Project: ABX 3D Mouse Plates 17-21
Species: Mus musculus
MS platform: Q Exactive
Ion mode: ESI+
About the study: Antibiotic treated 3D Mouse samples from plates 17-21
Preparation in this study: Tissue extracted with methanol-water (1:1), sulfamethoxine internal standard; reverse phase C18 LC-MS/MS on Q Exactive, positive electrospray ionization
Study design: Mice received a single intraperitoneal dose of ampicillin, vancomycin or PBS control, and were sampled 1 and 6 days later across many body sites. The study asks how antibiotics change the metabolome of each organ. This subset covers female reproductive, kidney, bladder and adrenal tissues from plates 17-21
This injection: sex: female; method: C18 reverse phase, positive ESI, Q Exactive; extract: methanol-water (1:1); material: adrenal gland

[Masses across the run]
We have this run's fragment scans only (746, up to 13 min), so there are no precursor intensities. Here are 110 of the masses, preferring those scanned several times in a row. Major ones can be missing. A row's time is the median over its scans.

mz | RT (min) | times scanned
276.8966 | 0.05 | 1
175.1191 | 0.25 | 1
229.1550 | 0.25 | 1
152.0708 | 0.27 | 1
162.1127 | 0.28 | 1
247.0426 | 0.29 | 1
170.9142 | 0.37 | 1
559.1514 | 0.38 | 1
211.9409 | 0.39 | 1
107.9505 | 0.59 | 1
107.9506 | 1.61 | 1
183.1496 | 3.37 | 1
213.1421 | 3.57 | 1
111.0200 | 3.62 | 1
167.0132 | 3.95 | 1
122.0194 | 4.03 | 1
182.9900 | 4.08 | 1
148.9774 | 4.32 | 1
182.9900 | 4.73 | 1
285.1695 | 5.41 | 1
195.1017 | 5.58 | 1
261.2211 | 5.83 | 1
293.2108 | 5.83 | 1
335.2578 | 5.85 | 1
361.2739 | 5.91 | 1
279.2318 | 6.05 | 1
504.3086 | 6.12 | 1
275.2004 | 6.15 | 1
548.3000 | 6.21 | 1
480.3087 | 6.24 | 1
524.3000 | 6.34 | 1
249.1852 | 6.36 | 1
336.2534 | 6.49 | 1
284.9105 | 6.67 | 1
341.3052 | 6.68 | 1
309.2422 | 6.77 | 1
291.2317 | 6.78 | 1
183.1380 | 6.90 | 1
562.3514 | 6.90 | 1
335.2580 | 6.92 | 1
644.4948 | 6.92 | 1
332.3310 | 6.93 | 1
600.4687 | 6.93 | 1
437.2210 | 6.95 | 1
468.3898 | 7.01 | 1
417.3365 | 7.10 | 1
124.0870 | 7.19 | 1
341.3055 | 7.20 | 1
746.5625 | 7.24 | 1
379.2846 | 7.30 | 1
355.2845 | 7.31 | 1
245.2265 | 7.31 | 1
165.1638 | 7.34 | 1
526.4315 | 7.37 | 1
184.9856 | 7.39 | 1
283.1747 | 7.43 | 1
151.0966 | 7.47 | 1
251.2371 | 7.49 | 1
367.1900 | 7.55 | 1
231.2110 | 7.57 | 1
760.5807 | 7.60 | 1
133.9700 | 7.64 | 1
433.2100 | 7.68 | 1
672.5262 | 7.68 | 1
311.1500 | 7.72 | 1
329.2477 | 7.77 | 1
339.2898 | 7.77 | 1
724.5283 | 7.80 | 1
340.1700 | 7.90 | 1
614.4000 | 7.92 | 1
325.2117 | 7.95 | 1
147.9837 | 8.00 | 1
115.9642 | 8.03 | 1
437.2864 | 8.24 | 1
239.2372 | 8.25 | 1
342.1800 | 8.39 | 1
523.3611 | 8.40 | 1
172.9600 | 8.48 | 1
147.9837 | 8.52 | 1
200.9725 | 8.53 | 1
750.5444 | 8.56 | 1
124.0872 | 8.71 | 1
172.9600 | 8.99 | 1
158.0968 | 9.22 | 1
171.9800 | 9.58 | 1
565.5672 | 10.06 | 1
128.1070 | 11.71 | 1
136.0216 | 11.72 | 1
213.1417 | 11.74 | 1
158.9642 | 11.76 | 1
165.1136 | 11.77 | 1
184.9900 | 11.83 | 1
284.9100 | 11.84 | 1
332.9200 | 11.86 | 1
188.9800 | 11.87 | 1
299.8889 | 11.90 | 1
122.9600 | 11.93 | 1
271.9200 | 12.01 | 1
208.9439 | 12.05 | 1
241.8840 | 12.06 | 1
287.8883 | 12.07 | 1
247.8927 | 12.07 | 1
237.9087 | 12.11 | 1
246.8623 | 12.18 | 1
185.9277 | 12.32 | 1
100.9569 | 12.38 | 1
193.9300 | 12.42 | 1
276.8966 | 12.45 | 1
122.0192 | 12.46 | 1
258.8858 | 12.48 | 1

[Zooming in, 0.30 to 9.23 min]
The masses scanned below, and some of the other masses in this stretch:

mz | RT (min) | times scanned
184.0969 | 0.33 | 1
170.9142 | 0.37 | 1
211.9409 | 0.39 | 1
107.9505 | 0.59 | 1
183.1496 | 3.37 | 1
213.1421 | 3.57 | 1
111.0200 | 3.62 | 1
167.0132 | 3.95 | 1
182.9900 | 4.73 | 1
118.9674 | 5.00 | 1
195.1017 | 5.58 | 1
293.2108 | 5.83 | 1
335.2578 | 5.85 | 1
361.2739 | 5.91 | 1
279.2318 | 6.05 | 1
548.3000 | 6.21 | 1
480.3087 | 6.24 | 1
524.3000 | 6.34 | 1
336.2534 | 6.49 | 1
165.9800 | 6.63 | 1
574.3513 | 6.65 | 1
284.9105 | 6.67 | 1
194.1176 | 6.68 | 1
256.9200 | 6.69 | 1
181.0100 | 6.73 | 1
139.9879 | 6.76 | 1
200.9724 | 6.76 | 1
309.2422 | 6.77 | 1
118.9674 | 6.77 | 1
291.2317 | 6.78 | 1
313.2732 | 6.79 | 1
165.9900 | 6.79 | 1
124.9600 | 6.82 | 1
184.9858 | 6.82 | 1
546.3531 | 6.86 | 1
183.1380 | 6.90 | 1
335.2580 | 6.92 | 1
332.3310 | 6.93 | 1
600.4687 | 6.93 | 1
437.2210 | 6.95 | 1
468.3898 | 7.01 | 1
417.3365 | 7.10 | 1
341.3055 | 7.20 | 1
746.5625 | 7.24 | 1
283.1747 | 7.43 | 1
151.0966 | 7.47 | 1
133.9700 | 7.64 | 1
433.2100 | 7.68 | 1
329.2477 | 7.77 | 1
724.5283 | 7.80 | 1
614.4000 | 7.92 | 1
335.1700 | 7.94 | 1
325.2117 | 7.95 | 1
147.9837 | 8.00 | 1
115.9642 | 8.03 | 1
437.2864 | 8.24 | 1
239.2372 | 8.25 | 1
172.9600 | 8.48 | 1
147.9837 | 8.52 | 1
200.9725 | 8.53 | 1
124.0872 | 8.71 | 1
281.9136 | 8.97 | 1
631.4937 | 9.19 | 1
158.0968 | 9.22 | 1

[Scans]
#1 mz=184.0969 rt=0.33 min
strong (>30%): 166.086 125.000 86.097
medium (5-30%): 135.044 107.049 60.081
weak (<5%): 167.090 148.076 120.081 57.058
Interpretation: Likely Epinephrine, CNCC(O)c1ccc(O)c(O)c1 (C9H13NO3, [M+H]+). Estimated probability 0.85.
Ranked candidates for C9H13NO3 [M+H]+: Epinephrine, CNCC(O)c1ccc(O)c(O)c1 (0.85); not listed (0.15)
Peaks: 166.086: C9H12NO2+ loss of H2O; 148.076: C9H10NO+ loss of 2 H2O; 135.044: C8H7O2+; 107.049: C7H7O+ loss of C2H7NO2; 86.097: C5H12N+ loss of C4H2O3; 60.081: C3H10N+ loss of C6H4O3

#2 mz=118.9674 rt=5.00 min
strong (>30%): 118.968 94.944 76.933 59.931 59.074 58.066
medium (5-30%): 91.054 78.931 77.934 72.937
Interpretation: Likely inorganic or metal-containing ion. Estimated probability 0.80.

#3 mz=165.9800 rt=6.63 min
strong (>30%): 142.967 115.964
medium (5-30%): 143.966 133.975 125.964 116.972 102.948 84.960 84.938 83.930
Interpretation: Likely inorganic or metal-containing ion. Estimated probability 0.80.

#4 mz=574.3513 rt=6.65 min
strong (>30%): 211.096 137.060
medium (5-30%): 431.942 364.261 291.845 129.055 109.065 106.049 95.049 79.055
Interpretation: Formula candidates: C29H53NO8P+ 0.51. The first would be C29H52NO8P as [M+H]+. If C29H53NO8P+: fragments: 364.261 C18H39NO4P+, 211.096 C11H15O4+, 137.060 C8H9O2+, 129.055 C6H9O3+, 109.065 C7H9O+, 106.049 C3H8NO3+, 95.049 C6H7O+, 79.055 C6H7+. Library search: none.

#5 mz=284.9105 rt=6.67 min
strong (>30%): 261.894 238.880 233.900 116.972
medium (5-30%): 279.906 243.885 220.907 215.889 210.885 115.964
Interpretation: Likely inorganic or metal-containing ion. Estimated probability 0.80.

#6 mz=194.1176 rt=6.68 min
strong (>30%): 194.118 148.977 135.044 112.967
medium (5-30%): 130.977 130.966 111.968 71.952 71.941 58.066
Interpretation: Tentative composition C11H16NO2+. Some main peaks are unassigned, so the spectrum may be mixed.

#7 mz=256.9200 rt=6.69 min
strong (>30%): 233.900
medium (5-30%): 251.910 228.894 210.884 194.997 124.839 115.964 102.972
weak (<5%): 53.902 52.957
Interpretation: Likely inorganic or metal-containing ion. Estimated probability 0.80.

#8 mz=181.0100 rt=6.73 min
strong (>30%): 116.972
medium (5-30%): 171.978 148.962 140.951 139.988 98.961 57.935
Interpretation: Likely inorganic or metal-containing ion. Estimated probability 0.80.

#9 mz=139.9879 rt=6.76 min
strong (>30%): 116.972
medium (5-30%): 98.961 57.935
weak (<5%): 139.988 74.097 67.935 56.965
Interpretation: Likely inorganic or metal-containing ion. A better scan would help confirm this. Estimated probability 0.78.

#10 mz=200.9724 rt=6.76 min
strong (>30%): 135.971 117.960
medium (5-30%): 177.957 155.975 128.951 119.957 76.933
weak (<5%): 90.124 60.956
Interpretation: Likely inorganic or metal-containing ion. Estimated probability 0.80.

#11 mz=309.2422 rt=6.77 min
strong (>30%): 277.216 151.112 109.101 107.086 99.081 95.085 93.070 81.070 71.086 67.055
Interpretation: Likely the lipid FA 18:3;O methyl ester (C19H32O3, [M+H]+). Estimated probability 0.74.
Peaks: 277.216: C18H29O2+ loss of CH4O; 151.112: C10H15O+ loss of C9H18O2; 109.101: C8H13+; 107.086: C8H11+; 99.081: C6H11O+; 95.085: C7H11+; 93.070: C7H9+; 81.070: C6H9+; 71.086: C5H11+; 67.055: C5H7+

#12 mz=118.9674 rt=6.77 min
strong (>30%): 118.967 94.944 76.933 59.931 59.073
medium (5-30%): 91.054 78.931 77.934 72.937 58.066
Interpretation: Likely inorganic or metal-containing ion. Estimated probability 0.80.

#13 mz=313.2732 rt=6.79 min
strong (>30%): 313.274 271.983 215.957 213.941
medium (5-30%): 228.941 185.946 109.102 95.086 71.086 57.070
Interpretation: Tentative composition C19H37O3+. A better scan would help confirm this. Some main peaks are unassigned, so the spectrum may be mixed.

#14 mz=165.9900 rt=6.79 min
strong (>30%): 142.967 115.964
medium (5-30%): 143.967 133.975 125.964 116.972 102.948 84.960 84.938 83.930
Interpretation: Likely inorganic or metal-containing ion. Estimated probability 0.80.

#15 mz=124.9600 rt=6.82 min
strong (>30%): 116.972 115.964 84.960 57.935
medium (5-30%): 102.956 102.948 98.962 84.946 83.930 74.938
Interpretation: Likely inorganic or metal-containing ion. Estimated probability 0.80.

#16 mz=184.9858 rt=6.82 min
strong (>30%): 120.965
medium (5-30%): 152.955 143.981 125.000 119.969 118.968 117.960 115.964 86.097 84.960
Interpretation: Likely inorganic or metal-containing ion. Estimated probability 0.80.

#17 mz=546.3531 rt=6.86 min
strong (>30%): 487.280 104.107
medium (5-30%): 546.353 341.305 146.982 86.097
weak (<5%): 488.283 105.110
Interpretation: Likely formula C26H54NO7P ([M+Na]+, ion C26H54NNaO7P+). Estimated probability 0.99. Class: Glycerophospholipids.
Peaks: 546.353: precursor; 487.280: C23H45NaO7P+ loss of C3H9N; 341.305: C21H41O3+; 146.982: C2H5NaO4P+; 104.107: C5H14NO+; 86.097: C5H12N+

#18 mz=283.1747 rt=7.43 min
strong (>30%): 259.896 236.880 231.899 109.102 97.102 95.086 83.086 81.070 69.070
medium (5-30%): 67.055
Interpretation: Likely Hexaethylene glycol, OCCOCCOCCOCCOCCOCCO (C12H26O7, [M+H]+). Estimated probability 0.78. Class: Organooxygen compounds. A better scan would help confirm this.
Ranked candidates for C12H26O7 [M+H]+: Hexaethylene glycol, OCCOCCOCCOCCOCCOCCO (0.78); not listed (0.22)
Peaks: 109.102: C8H13+; 97.102: C7H13+; 95.086: C7H11+; 83.086: C6H11+; 81.070: C6H9+; 69.070: C5H9+; 67.055: C5H7+

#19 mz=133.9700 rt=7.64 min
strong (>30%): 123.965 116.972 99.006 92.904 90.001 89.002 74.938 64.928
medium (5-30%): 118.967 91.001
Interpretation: Formula: undetermined. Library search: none.

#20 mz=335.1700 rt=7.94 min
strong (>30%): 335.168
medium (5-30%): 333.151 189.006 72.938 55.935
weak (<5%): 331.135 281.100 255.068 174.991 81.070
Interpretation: By mass alone: 81.070 C6H9+. Formula: undetermined. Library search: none.

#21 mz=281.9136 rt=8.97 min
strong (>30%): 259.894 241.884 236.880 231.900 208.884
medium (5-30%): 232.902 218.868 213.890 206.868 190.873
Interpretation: Likely inorganic or metal-containing ion. Estimated probability 0.65.

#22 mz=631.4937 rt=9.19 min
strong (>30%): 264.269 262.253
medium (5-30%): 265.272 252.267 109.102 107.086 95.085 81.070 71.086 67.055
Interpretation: By mass alone: 109.102 C8H13+, 107.086 C8H11+, 95.085 C7H11+, 81.070 C6H9+, 71.086 C5H11+, 67.055 C5H7+. Formula: undetermined. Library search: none.

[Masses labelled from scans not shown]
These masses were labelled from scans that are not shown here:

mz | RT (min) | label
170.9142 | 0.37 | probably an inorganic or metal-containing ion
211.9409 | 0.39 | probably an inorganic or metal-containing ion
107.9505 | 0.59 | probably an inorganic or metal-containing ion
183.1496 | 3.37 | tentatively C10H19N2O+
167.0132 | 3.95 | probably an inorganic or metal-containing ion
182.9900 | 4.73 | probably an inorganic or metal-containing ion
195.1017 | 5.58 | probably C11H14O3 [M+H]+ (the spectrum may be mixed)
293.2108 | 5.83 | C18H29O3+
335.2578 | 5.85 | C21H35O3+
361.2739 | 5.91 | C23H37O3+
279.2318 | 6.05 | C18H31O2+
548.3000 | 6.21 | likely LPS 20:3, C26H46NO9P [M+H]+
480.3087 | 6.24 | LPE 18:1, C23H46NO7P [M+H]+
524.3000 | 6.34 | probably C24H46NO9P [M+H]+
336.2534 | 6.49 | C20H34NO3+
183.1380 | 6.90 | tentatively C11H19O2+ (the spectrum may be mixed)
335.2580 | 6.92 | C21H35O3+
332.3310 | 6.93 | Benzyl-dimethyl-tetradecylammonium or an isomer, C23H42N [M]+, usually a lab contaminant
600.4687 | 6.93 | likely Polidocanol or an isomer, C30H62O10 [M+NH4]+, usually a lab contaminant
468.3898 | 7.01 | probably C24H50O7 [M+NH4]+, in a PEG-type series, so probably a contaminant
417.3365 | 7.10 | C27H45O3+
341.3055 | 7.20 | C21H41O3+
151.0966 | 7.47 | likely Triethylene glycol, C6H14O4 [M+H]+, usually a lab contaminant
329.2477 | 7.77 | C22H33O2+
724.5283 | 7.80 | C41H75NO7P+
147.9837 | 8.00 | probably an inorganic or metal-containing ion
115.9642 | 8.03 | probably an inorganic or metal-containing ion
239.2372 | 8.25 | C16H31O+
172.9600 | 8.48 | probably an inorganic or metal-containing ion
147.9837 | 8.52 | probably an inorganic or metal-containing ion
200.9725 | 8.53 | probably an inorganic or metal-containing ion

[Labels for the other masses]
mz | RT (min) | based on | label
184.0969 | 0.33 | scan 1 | likely Epinephrine, C9H13NO3 [M+H]+
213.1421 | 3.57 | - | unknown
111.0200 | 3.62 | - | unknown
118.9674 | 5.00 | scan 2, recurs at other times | probably an inorganic or metal-containing ion (perhaps background, or a peak's tail)
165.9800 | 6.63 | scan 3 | probably an inorganic or metal-containing ion
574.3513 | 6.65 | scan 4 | unknown
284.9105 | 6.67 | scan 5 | probably an inorganic or metal-containing ion
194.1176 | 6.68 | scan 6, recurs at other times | tentatively C11H16NO2+ (the spectrum may be mixed) (perhaps background, or a peak's tail)
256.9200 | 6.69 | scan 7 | probably an inorganic or metal-containing ion
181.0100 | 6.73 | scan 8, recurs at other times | probably an inorganic or metal-containing ion (perhaps background, or a peak's tail)
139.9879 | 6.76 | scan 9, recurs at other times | probably an inorganic or metal-containing ion (perhaps background, or a peak's tail)
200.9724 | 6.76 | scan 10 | probably an inorganic or metal-containing ion
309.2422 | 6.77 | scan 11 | likely FA 18:3;O methyl ester, C19H32O3 [M+H]+
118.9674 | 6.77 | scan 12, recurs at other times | probably an inorganic or metal-containing ion (perhaps background, or a peak's tail)
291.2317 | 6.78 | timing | probably [M+H-H2O]+ of the molecule that gives 309.2422 (likely FA 18:3;O methyl ester)
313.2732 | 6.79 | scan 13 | tentatively C19H37O3+ (the spectrum may be mixed)
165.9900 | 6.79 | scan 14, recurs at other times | probably an inorganic or metal-containing ion (perhaps background, or a peak's tail)
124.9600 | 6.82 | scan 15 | probably an inorganic or metal-containing ion
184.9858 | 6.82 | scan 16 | probably an inorganic or metal-containing ion
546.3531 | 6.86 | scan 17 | probably C26H54NO7P [M+Na]+
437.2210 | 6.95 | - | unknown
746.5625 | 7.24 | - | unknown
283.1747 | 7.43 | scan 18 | likely Hexaethylene glycol, C12H26O7 [M+H]+, usually a lab contaminant
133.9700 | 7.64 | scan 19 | unknown
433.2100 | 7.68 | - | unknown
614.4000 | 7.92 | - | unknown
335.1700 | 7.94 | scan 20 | unknown
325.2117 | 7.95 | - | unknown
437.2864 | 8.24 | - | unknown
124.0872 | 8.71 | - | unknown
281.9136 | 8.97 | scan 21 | probably an inorganic or metal-containing ion
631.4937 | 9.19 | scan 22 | unknown
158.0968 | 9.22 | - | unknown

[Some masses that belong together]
- At 6.77 min, 2 masses probably come from one molecule, likely FA 18:3;O methyl ester (C19H32O3): 309.2422 [M+H]+ and 291.2317 [M+H-H2O]+.